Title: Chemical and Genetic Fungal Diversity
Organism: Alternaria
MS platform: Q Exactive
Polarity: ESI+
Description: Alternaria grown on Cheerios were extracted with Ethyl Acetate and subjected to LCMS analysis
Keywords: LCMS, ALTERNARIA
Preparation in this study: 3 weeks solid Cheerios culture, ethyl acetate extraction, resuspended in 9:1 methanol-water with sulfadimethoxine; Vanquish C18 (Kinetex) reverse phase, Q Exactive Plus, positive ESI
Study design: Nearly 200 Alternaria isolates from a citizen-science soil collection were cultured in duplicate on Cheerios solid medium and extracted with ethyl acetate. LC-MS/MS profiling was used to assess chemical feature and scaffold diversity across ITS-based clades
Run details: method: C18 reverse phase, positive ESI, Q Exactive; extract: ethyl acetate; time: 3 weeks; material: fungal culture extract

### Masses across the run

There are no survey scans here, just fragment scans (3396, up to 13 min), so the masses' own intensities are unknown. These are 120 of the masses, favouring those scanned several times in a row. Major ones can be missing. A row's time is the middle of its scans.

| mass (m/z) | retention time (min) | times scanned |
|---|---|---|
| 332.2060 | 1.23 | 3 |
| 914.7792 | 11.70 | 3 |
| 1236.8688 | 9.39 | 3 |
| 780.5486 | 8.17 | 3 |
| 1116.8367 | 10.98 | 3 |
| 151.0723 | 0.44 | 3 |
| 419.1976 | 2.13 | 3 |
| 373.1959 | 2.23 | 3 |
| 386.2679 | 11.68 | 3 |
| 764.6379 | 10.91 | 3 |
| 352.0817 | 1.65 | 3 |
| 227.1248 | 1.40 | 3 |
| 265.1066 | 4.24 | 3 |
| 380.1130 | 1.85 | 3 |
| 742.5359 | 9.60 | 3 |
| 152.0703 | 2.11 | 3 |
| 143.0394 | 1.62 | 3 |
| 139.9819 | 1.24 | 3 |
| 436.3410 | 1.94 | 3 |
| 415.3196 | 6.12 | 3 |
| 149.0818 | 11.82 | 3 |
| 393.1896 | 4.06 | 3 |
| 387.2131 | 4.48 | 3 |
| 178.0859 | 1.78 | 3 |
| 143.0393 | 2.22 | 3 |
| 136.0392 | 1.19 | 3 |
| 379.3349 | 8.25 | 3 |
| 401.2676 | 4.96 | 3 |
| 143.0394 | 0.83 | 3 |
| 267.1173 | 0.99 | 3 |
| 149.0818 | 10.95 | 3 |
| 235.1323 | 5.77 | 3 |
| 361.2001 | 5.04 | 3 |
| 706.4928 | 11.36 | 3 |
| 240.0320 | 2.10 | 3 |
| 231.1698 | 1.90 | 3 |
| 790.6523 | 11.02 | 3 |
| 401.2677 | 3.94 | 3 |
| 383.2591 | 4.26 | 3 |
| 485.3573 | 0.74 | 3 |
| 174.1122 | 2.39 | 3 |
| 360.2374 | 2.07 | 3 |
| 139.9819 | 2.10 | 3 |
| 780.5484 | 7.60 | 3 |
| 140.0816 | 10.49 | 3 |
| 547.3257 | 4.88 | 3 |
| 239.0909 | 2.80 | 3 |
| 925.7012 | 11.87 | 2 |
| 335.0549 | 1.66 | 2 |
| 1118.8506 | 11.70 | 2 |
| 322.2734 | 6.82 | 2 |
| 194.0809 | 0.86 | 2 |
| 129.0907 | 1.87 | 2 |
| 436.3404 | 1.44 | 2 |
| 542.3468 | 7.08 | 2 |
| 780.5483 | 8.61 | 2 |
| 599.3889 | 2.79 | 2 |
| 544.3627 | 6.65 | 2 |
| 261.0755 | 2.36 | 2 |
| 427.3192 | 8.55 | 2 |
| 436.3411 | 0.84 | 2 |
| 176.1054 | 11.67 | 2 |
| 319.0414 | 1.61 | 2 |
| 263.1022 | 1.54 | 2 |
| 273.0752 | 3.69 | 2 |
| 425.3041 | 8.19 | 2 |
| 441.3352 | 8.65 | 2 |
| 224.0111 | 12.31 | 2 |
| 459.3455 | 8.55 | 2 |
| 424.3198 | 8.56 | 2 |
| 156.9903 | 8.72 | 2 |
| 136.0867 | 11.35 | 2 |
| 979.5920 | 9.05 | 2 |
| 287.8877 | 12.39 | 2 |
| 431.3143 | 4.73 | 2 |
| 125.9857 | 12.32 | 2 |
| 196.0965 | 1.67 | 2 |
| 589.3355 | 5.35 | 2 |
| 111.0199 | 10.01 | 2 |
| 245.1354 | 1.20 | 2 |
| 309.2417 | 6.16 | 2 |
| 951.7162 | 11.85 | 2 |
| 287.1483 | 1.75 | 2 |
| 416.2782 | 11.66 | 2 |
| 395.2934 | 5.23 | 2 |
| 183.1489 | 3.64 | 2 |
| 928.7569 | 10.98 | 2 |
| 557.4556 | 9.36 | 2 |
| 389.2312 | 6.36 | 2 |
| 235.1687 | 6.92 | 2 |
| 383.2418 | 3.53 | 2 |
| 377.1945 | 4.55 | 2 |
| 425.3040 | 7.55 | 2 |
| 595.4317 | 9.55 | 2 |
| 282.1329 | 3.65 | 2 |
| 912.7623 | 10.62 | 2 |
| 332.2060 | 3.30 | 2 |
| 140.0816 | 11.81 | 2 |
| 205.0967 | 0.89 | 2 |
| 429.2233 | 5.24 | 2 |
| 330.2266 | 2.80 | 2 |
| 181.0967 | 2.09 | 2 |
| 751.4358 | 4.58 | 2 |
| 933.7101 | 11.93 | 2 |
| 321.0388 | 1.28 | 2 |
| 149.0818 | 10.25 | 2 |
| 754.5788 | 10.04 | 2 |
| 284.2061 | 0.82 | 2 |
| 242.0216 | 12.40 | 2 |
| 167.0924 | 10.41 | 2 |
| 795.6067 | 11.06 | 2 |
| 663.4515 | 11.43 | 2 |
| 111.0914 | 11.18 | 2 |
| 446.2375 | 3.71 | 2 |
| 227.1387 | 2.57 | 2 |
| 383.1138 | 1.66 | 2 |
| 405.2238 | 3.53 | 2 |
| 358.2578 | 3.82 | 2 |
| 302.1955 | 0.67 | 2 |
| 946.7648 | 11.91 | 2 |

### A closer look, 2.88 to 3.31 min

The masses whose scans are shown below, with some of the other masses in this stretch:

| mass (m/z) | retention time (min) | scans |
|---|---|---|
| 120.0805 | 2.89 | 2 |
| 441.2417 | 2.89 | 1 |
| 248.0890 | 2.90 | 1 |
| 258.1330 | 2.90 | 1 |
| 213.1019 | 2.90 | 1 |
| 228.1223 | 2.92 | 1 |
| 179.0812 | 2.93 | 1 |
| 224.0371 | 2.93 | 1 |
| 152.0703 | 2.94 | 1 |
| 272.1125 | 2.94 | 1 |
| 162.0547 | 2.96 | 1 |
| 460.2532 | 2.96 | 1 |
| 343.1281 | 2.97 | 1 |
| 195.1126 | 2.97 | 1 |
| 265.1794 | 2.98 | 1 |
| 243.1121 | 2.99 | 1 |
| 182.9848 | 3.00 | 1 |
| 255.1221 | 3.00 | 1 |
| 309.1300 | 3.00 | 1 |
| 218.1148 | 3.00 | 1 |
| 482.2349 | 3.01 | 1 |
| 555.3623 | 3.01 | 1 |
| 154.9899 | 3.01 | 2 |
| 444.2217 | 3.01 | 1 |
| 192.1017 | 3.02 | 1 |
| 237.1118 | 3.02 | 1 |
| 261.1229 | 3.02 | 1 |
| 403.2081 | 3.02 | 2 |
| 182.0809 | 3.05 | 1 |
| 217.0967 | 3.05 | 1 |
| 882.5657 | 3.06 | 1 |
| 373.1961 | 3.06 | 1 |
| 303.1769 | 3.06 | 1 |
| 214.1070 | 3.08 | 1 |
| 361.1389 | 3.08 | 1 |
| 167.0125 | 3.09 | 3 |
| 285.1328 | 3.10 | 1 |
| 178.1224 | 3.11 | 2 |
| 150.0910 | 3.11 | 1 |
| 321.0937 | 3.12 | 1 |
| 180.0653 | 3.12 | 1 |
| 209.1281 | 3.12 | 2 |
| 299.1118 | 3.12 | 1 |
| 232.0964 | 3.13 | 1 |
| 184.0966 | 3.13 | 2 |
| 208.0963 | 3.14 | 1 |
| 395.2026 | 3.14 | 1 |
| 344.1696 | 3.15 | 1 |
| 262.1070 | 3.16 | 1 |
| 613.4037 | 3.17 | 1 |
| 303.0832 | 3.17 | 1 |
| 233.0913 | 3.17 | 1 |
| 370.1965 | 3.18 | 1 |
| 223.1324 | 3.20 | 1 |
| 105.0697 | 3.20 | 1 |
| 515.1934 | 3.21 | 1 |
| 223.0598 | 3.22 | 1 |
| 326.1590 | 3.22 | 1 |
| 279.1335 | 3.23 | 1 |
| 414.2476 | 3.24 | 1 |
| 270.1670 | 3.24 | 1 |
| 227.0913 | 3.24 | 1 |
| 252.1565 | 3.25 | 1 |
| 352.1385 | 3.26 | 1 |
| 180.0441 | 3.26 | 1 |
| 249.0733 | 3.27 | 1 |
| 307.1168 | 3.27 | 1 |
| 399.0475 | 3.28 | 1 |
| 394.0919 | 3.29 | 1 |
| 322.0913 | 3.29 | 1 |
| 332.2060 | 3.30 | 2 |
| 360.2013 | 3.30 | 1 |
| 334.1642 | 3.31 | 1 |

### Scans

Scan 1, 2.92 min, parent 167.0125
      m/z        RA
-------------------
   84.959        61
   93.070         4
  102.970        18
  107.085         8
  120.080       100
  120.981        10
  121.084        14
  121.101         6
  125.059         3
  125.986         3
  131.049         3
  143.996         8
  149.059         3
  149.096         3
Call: Likely calcium adduct ion: CaC5H7N2O2+. This scan alone may not settle the call. (p = 0.84)

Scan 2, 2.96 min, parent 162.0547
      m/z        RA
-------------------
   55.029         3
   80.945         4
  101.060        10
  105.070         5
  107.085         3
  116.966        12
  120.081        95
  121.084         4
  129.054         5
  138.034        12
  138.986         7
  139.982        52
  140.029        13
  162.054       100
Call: Best ion formula, uncertain: C9H8NO2+. This scan alone may not settle the call. Some main peaks are unassigned, so the spectrum may be mixed.

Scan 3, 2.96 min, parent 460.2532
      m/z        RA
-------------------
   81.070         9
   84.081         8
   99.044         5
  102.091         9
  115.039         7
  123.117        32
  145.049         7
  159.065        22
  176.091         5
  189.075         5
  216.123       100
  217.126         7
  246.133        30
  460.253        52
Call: Best ion formula, uncertain: C22H38NO9+. (p = 0.87).
Fragment ions: 460.253: C22H38NO9+ precursor; 246.133: C11H20NO5+; 216.123: C10H18NO4+; 189.075: C8H13O5+; 176.091: C7H14NO4+; 159.065: C7H11O4+; 145.049: C6H9O4+; 123.117: C9H15+; 115.039: C5H7O3+; 102.091: C5H12NO+; 99.044: C5H7O2+; 84.081: C5H10N+; 81.070: C6H9+

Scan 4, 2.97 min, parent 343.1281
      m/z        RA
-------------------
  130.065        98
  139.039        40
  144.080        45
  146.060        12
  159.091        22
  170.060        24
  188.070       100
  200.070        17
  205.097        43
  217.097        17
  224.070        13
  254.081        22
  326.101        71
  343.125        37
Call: Composition C18H19N2O5+; not identified further. (p = 1.00).
Fragment ions: 343.125: C18H19N2O5+ precursor; 326.101: C18H16NO5+ loss of NH3; 254.081: C15H12NO3+ loss of C3H7NO2; 224.070: C14H10NO2+ loss of C4H9NO3; 217.097: C12H13N2O2+ loss of C6H6O3; 205.097: C11H13N2O2+ loss of C7H6O3; 200.070: C12H10NO2+ loss of C6H9NO3; 188.070: C11H10NO2+ loss of C7H9NO3; 170.060: C11H8NO+ loss of C7H11NO4; 159.091: C10H11N2+ loss of C8H8O5; 146.060: C9H8NO+ loss of C9H11NO4; 144.080: C10H10N+ loss of C8H9NO5; 139.039: C7H7O3+; 130.065: C9H8N+

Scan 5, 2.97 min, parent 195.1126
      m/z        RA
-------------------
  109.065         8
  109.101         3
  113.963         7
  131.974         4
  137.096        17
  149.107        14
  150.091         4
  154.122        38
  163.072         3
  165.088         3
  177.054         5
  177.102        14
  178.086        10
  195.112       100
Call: Best ion formula, uncertain: C10H15N2O2+. (p = 0.76).
Fragment ions: 195.112: C10H15N2O2+ precursor; 178.086: C10H12NO2+ loss of NH3; 177.102: C10H13N2O+ loss of H2O; 150.091: C9H12NO+ loss of CH3NO; 149.107: C9H13N2+ loss of CH2O2; 137.096: C9H13O+ loss of CH2N2O; 109.101: C8H13+ loss of C2H2N2O2; 109.065: C7H9O+ loss of C3H6N2O

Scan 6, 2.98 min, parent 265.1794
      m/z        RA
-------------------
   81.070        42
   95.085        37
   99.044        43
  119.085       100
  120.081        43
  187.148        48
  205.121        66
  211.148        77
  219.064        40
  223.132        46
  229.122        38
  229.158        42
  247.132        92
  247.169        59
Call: Precursor loses H2O to 247.169, 2 H2O to 229.158, C3H6 to 223.132, 3 H2O to 211.148. By mass alone: 119.085 C9H11+, 99.044 C5H7O2+, 95.085 C7H11+, 81.070 C6H9+.

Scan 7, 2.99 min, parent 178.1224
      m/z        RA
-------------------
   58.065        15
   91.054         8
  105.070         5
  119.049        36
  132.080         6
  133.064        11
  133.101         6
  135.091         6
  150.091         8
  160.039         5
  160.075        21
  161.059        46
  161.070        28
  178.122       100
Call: Composition C11H16NO+; not identified further.

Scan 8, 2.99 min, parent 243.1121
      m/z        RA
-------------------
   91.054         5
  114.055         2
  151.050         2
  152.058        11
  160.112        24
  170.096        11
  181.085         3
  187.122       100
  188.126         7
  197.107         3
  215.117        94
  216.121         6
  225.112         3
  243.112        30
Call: Composition C14H15N2O2+; not identified further. (p = 0.99).
Fragment ions: 243.112: C14H15N2O2+ precursor; 215.117: C13H15N2O+ loss of CO; 187.122: C12H15N2+ loss of C2O2; 170.096: C12H12N+ loss of C2H3NO2; 160.112: C11H14N+ loss of C3HNO2; 152.058: C7H8N2O2+•; 91.054: C7H7+ loss of C7H8N2O2

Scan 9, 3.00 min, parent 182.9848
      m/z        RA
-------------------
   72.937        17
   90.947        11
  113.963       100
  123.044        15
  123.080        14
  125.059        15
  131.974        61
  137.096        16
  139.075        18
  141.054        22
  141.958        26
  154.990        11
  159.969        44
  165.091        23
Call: Likely iron adduct ion: FeC5H7N2O2+. This scan alone may not settle the call. (p = 0.92)

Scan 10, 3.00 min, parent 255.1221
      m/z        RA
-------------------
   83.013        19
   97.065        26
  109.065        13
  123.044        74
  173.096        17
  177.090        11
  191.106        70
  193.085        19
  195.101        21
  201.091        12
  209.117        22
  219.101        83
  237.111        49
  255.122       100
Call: C13H19O5+; most likely C13H18O5 as [M+H]+. No structure assigned. (p = 0.95).
Fragment ions: 255.122: C13H19O5+ precursor; 237.111: C13H17O4+ loss of H2O; 219.101: C13H15O3+ loss of 2 H2O; 209.117: C12H17O3+ loss of CH2O2; 201.091: C13H13O2+ loss of 3 H2O; 195.101: C11H15O3+ loss of C2H4O2; 193.085: C11H13O3+ loss of C2H6O2; 191.106: C12H15O2+ loss of CH2O2 + H2O; 177.090: C11H13O2+ loss of C2H6O3; 173.096: C12H13O+; 123.044: C7H7O2+ loss of C6H12O3; 109.065: C7H9O+ loss of C6H10O4; 97.065: C6H9O+ loss of C7H10O4; 83.013: C4H3O2+ loss of C9H16O3

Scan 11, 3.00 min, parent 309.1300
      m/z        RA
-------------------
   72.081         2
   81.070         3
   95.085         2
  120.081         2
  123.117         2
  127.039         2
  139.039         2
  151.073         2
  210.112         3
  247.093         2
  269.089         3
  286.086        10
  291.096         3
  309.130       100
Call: By mass alone: 139.039 C7H7O3+, 127.039 C6H7O3+, 123.117 C9H15+, 95.085 C7H11+, 81.070 C6H9+, 72.081 C4H10N+.

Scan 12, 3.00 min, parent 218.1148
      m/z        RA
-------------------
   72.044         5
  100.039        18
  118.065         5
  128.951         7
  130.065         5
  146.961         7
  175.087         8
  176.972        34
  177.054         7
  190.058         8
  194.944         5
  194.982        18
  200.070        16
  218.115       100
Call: Composition C11H17NNaO2+; not identified further. This ion alone may not settle the call.

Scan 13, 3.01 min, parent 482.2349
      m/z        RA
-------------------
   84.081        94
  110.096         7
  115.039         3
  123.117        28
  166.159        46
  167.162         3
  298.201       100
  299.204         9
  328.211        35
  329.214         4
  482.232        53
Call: Formula candidates: C22H37NNaO9+ 0.51. The first would be C22H37NO9 as [M+Na]+. Assuming C22H37NNaO9+: assigned product ions: 328.211 C17H30NO5+, 298.201 C16H28NO4+, 166.159 C11H20N+, 123.117 C9H15+, 110.096 C7H12N+, 84.081 C5H10N+.

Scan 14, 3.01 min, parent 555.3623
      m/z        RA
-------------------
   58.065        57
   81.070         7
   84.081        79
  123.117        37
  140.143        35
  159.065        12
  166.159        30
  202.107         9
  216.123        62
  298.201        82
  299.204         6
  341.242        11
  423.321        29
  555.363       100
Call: C29H51N2O8+; most likely C29H50N2O8 as [M+H]+. No structure assigned. (p = 0.90).
Fragment ions: 555.363: C29H51N2O8+ precursor; 423.321: C24H43N2O4+ loss of C5H8O4; 341.242: C18H33N2O4+; 298.201: C16H28NO4+; 216.123: C10H18NO4+; 202.107: C9H16NO4+; 166.159: C11H20N+; 159.065: C7H11O4+; 140.143: C9H18N+; 123.117: C9H15+; 84.081: C5H10N+; 81.070: C6H9+; 58.065: C3H8N+

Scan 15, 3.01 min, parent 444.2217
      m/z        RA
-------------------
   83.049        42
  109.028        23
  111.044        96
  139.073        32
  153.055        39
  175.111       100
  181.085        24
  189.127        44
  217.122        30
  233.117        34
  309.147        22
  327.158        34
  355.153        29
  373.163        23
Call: Best ion formula, uncertain: C21H34NO9+. (p = 0.83).
Fragment ions: 373.163: C21H25O6+; 355.153: C21H23O5+; 327.158: C20H23O4+; 309.147: C20H21O3+; 233.117: C14H17O3+; 217.122: C14H17O2+; 189.127: C13H17O+; 181.085: C10H13O3+; 175.111: C12H15O+; 153.055: C8H9O3+; 111.044: C6H7O2+; 109.028: C6H5O2+; 83.049: C5H7O+

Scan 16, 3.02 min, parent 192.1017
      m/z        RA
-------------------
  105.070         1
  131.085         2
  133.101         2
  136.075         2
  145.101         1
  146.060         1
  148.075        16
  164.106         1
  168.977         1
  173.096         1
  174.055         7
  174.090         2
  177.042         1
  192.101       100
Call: Composition C11H14NO2+; not identified further. (p = 1.00).
Fragment ions: 192.101: C11H14NO2+ precursor; 164.106: C10H14NO+ loss of CO; 148.075: C9H10NO+ loss of C2H4O; 146.060: C9H8NO+ loss of C2H6O; 136.075: C8H10NO+ loss of C3H4O; 131.085: C10H11+ loss of CH3NO2; 105.070: C8H9+ loss of C3H5NO2

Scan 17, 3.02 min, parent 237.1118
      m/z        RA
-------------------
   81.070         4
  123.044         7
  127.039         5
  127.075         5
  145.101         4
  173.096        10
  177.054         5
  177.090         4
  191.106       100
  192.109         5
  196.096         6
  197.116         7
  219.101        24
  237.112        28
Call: Appears at about the same time as scan 10, and together they fit one molecule, C13H18O5, as [M+H]+ there and [M+H-H2O]+ here. So this ion is probably C13H17O4+.
Fragment ions: 237.112: C13H17O4+ precursor; 219.101: C13H15O3+ loss of H2O; 191.106: C12H15O2+ loss of CH2O2; 177.090: C11H13O2+ loss of C2H4O2; 177.054: C10H9O3+ loss of C3H8O; 173.096: C12H13O+ loss of CH2O2 + H2O; 127.075: C7H11O2+ loss of C6H6O2; 127.039: C6H7O3+ loss of C7H10O; 123.044: C7H7O2+ loss of C6H10O2; 81.070: C6H9+ loss of C7H8O4

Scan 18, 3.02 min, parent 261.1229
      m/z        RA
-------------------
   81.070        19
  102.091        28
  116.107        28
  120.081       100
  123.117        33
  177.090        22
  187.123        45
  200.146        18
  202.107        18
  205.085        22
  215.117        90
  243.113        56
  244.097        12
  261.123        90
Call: Tentatively cyclo(-L-Phe-D-6-Hyp), O=C1C(Cc2ccccc2)N=C(O)C2(O)CCCN12 or a related isomer (C14H16N2O3, [M+H]+). (p = 0.55).
Fragment ions: 261.123: C14H17N2O3+ precursor; 244.097: C14H14NO3+ loss of NH3; 243.113: C14H15N2O2+ loss of H2O; 215.117: C13H15N2O+ loss of CH2O2; 205.085: C12H13O3+ loss of C2H4N2; 187.123: C12H15N2+ loss of C2H2O3; 177.090: C11H13O2+ loss of C3H4N2O; 120.081: C8H10N+ loss of C6H7NO3; 102.091: C5H12NO+ loss of C9H5NO2; 81.070: C6H9+ loss of C8H8N2O3
Chance of each structure for C14H16N2O3 [M+H]+: 0.48 cyclo(-L-Phe-D-6-Hyp), O=C1C(Cc2ccccc2)N=C(O)C2(O)CCCN12; 0.20 3S-hydroxylcyclo(S-Pro-S-Phe), O=C1NC(Cc2ccccc2)C(=O)N2C(O)CCC12; 0.11 cyclo(Phe-4-Hyp), O=C1C(Cc2ccccc2)N=C(O)C2CC(O)CN12; 0.05 Penicillatide B, O=C1NC(O)(Cc2ccccc2)C(=O)N2CCCC12; 0.16 none of these

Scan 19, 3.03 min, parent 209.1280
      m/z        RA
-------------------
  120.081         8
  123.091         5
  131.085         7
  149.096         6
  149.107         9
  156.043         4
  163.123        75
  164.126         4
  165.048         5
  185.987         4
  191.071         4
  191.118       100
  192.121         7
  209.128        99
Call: Composition C11H17N2O2+; not identified further. (p = 0.99).
Fragment ions: 209.128: C11H17N2O2+ precursor; 191.118: C11H15N2O+ loss of H2O; 163.123: C10H15N2+ loss of CH2O2; 149.107: C9H13N2+ loss of C2H4O2; 149.096: C10H13O+ loss of CH4N2O; 131.085: C10H11+ loss of CH6N2O2; 123.091: C7H11N2+ loss of C4H6O2; 120.081: C8H10N+ loss of C3H7NO2

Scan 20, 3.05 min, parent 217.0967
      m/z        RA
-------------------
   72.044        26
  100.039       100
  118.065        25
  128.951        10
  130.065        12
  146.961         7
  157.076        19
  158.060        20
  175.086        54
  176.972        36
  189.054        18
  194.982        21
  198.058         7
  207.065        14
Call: Tentatively N-Acetyl-beta-oxotryptamine, CC(=O)NCC(=O)c1c[nH]c2ccccc12 (C12H12N2O2, [M+H]+). (p = 0.68).
Fragment ions: 175.086: C10H11N2O+ loss of C2H2O; 158.060: C10H8NO+ loss of C2H5NO; 157.076: C10H9N2+ loss of C2H4O2; 130.065: C9H8N+ loss of C3H5NO2; 118.065: C8H8N+ loss of C4H5NO2; 100.039: C4H6NO2+ loss of C8H7N; 72.044: C3H6NO+ loss of C9H7NO
Chance of each structure for C12H12N2O2 [M+H]+: 0.68 N-Acetyl-beta-oxotryptamine, CC(=O)NCC(=O)c1c[nH]c2ccccc12; 0.04 N-[(1S)-1-(1H-indol-3-yl)-2-oxoethyl]acetamide, CC(=O)NC(C=O)c1c[nH]c2ccccc12; 0.28 none of these

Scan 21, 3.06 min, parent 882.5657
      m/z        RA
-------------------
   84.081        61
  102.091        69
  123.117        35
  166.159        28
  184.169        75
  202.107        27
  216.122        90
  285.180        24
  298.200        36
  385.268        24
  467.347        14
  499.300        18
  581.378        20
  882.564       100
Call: By mass alone: 166.159 C11H20N+, 123.117 C9H15+, 102.091 C5H12NO+, 84.081 C5H10N+. Commonly read as 84.081 (lysine or pipecolate immonium), though other structures fit.

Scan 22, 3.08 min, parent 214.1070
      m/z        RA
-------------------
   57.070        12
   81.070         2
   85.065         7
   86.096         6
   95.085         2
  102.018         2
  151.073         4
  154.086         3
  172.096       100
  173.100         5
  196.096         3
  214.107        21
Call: Composition C10H16NO4+; not identified further. (p = 1.00).
Fragment ions: 214.107: C10H16NO4+ precursor; 172.096: C8H14NO3+ loss of C2H2O; 86.096: C5H12N+ loss of C5H4O4; 85.065: C5H9O+ loss of C5H7NO3; 57.070: C4H9+ loss of C6H7NO4

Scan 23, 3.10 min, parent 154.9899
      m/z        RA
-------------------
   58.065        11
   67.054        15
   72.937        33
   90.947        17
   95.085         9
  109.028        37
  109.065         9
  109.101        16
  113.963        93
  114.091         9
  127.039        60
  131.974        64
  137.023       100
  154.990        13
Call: Likely iron adduct ion: FeC4H7N2O+. (p = 0.93)

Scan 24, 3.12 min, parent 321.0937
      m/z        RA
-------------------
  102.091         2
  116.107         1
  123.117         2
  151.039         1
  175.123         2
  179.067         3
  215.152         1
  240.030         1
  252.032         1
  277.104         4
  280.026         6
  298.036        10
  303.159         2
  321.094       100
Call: Best ion formula, uncertain: C14H18NaO7+.

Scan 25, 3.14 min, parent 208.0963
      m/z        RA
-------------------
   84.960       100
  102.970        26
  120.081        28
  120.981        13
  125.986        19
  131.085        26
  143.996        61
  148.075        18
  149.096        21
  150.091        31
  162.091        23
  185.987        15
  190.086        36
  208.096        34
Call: Composition C11H14NO3+; not identified further. Some main peaks are unassigned, so the spectrum may be mixed.

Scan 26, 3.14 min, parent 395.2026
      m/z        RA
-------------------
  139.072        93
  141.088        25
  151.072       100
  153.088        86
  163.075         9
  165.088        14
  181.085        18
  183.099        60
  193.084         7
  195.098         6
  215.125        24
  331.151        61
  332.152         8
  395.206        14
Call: Formula candidates: C19H32NaO7+ 0.24.

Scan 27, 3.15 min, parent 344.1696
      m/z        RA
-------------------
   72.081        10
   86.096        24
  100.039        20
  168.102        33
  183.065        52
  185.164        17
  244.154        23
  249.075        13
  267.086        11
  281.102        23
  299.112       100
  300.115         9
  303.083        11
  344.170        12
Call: Best ion formula, uncertain: C16H26NO7+. (p = 0.62).
Fragment ions: 344.170: C16H26NO7+ precursor; 299.112: C14H19O7+ loss of C2H7N; 281.102: C14H17O6+; 267.086: C13H15O6+; 249.075: C13H13O5+; 244.154: C12H22NO4+ loss of C4H4O3; 183.065: C9H11O4+ loss of C7H15NO3; 168.102: C9H14NO2+ loss of C7H12O5

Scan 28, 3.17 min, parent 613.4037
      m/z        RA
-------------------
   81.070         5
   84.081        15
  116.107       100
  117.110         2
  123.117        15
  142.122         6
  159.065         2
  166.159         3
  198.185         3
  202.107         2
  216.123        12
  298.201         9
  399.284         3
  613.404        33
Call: Best ion formula, uncertain: C32H57N2O9+. (p = 0.78).
Fragment ions: 613.404: C32H57N2O9+ precursor; 298.201: C16H28NO4+; 216.123: C10H18NO4+; 142.122: C8H16NO+; 123.117: C9H15+; 116.107: C6H14NO+; 84.081: C5H10N+; 81.070: C6H9+

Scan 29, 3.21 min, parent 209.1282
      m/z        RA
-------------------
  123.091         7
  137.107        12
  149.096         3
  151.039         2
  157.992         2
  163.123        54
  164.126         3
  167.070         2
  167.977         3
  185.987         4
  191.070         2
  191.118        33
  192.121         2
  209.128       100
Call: Composition C11H17N2O2+; not identified further. (p = 0.98).
Fragment ions: 209.128: C11H17N2O2+ precursor; 191.118: C11H15N2O+ loss of H2O; 163.123: C10H15N2+ loss of CH2O2; 149.096: C10H13O+ loss of CH4N2O; 137.107: C8H13N2+ loss of C3H4O2; 123.091: C7H11N2+ loss of C4H6O2

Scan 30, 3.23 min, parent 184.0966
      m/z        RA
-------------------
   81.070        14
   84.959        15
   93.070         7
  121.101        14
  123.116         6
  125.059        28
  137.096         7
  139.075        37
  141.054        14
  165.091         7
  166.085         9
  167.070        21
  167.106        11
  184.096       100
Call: C9H14NO3+; most likely C9H13NO3 as [M+H]+. No structure assigned. (p = 0.92).
Fragment ions: 184.096: C9H14NO3+ precursor; 167.070: C9H11O3+ loss of NH3; 166.085: C9H12NO2+ loss of H2O; 141.054: C7H9O3+ loss of C2H5N; 139.075: C8H11O2+ loss of CH3NO; 125.059: C7H9O2+ loss of C2H5NO; 93.070: C7H9+ loss of C2H5NO3; 81.070: C6H9+ loss of C3H5NO3
Chance of each structure for C9H13NO3 [M+H]+: 0.20 3-Aipta, CC(=O)C1=C(O)C(C(C)C)NC1=O; 0.80 none of these

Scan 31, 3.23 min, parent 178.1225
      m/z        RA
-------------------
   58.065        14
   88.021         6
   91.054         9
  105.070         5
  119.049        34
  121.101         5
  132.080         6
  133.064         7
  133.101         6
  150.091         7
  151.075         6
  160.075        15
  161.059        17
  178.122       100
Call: Composition C11H16NO+; not identified further. (p = 0.96).
Fragment ions: 178.122: C11H16NO+ precursor; 150.091: C9H12NO+ loss of C2H4; 133.064: C9H9O+ loss of C2H7N; 132.080: C9H10N+ loss of C2H6O; 119.049: C8H7O+ loss of C3H9N; 105.070: C8H9+ loss of C3H7NO; 91.054: C7H7+ loss of C4H9NO; 58.065: C3H8N+ loss of C8H8O
Chance of each structure for C11H16NO [M]+: 0.25 (2-formylphenyl)methyl-trimethylazanium, C[N+](C)(C)Cc1ccccc1C=O; 0.04 trimethyl(phenacyl)azanium, C[N+](C)(C)CC(=O)c1ccccc1; 0.03 (3-formylphenyl)methyl-trimethylazanium, C[N+](C)(C)Cc1cccc(C=O)c1; 0.68 none of these

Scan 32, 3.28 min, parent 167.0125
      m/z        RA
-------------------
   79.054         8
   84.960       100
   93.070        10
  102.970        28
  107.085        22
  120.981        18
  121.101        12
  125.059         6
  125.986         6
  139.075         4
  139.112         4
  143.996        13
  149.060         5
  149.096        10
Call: Reads as inorganic or metal-containing ion. This scan alone may not settle the call. (p = 0.78)

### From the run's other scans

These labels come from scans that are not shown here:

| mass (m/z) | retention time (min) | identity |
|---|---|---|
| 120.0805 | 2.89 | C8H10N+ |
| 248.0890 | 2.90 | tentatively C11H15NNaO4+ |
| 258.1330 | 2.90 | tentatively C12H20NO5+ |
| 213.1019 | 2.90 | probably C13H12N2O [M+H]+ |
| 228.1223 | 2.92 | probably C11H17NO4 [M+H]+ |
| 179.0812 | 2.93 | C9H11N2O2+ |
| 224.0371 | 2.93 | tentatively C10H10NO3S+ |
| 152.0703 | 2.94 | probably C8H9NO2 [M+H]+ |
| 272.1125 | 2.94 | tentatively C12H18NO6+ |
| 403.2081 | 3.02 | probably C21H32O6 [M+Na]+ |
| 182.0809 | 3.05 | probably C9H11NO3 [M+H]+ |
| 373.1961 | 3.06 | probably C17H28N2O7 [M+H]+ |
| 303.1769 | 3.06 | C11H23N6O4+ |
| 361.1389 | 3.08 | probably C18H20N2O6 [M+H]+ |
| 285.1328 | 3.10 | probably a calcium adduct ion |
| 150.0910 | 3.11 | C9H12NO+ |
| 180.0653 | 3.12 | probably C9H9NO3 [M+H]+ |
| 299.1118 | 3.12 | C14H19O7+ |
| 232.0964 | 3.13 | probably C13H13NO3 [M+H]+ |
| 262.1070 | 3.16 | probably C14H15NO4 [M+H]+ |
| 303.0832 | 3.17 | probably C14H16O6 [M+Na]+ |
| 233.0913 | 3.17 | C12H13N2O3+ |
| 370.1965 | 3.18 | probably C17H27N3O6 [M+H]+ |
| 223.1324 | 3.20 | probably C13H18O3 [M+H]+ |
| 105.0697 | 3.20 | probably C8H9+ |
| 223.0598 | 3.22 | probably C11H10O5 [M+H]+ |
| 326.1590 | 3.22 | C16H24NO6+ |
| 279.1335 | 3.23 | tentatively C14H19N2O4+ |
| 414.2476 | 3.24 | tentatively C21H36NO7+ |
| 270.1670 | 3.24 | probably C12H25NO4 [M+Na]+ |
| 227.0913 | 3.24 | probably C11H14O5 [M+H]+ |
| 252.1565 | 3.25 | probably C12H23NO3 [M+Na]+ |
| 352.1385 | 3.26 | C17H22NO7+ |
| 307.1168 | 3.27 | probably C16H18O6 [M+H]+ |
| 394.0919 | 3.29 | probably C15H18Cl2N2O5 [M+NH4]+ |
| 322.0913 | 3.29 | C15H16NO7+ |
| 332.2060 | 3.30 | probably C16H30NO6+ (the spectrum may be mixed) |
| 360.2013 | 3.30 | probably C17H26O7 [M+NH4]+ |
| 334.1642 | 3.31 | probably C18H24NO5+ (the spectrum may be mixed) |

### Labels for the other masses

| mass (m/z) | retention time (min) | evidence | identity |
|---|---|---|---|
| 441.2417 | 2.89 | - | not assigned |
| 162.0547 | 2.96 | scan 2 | tentatively C9H8NO2+ (the spectrum may be mixed) |
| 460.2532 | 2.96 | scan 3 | tentatively C22H38NO9+ |
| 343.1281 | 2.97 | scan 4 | C18H19N2O5+ |
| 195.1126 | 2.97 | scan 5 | tentatively C10H15N2O2+ |
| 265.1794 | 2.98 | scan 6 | not assigned |
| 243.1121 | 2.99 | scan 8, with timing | probably [M+H-H2O]+ of the molecule that gives 261.1229 (tentatively cyclo(-L-Phe-D-6-Hyp) or an isomer) |
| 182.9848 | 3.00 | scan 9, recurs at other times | probably an iron adduct ion (perhaps background, or a peak's tail) |
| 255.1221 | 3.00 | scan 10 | probably C13H18O5 [M+H]+ |
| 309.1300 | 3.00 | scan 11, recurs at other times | not assigned (perhaps background, or a peak's tail) |
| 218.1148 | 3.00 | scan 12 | probably C11H17NNaO2+ |
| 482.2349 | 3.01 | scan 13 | not assigned |
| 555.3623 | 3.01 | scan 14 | probably C29H50N2O8 [M+H]+ |
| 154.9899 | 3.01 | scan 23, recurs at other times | probably an iron adduct ion (perhaps background, or a peak's tail) |
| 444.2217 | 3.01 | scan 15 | tentatively C21H34NO9+ |
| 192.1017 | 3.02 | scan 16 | C11H14NO2+ |
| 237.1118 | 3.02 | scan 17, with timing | probably [M+H-H2O]+ of the molecule that gives 255.1221 (C13H18O5) |
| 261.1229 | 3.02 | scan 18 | tentatively cyclo(-L-Phe-D-6-Hyp) or an isomer, C14H16N2O3 [M+H]+ |
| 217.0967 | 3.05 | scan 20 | tentatively N-Acetyl-beta-oxotryptamine, C12H12N2O2 [M+H]+ |
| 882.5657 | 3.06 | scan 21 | not assigned |
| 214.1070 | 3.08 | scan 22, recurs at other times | C10H16NO4+ (perhaps background, or a peak's tail) |
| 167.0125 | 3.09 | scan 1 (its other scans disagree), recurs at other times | probably a calcium adduct ion (perhaps background, or a peak's tail) |
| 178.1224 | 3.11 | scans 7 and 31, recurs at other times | probably C11H16NO+ (perhaps background, or a peak's tail) |
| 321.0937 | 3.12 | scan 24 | tentatively C14H18NaO7+ |
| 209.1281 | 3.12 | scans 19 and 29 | C11H17N2O2+ |
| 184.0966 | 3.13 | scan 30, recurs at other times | probably C9H13NO3 [M+H]+ (perhaps background, or a peak's tail) |
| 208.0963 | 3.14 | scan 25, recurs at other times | probably C11H14NO3+ (the spectrum may be mixed) (perhaps background, or a peak's tail) |
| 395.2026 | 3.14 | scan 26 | not assigned |
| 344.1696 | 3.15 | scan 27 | tentatively C16H26NO7+ |
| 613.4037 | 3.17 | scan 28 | tentatively C32H57N2O9+ |
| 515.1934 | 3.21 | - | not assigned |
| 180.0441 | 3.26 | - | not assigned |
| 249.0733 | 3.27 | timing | probably [M+Na]+ of the molecule that gives 227.0913 (C11H14O5) |
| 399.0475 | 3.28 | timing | probably [M+Na]+ of the molecule that gives 394.0919 (C15H18Cl2N2O5) |

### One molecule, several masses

- At 3.00 min, 2 masses probably come from one molecule, C13H18O5: 255.1221 [M+H]+ and 237.1118 [M+H-H2O]+.
- At 3.02 min, 2 masses probably come from one molecule, tentatively cyclo(-L-Phe-D-6-Hyp) or an isomer (C14H16N2O3): 261.1229 [M+H]+ and 243.1121 [M+H-H2O]+.
- At 3.24 min, 2 masses probably come from one molecule, C11H14O5: 227.0913 [M+H]+ and 249.0733 [M+Na]+.
- At 3.29 min, 2 masses probably come from one molecule, C15H18Cl2N2O5: 394.0919 [M+NH4]+ and 399.0475 [M+Na]+.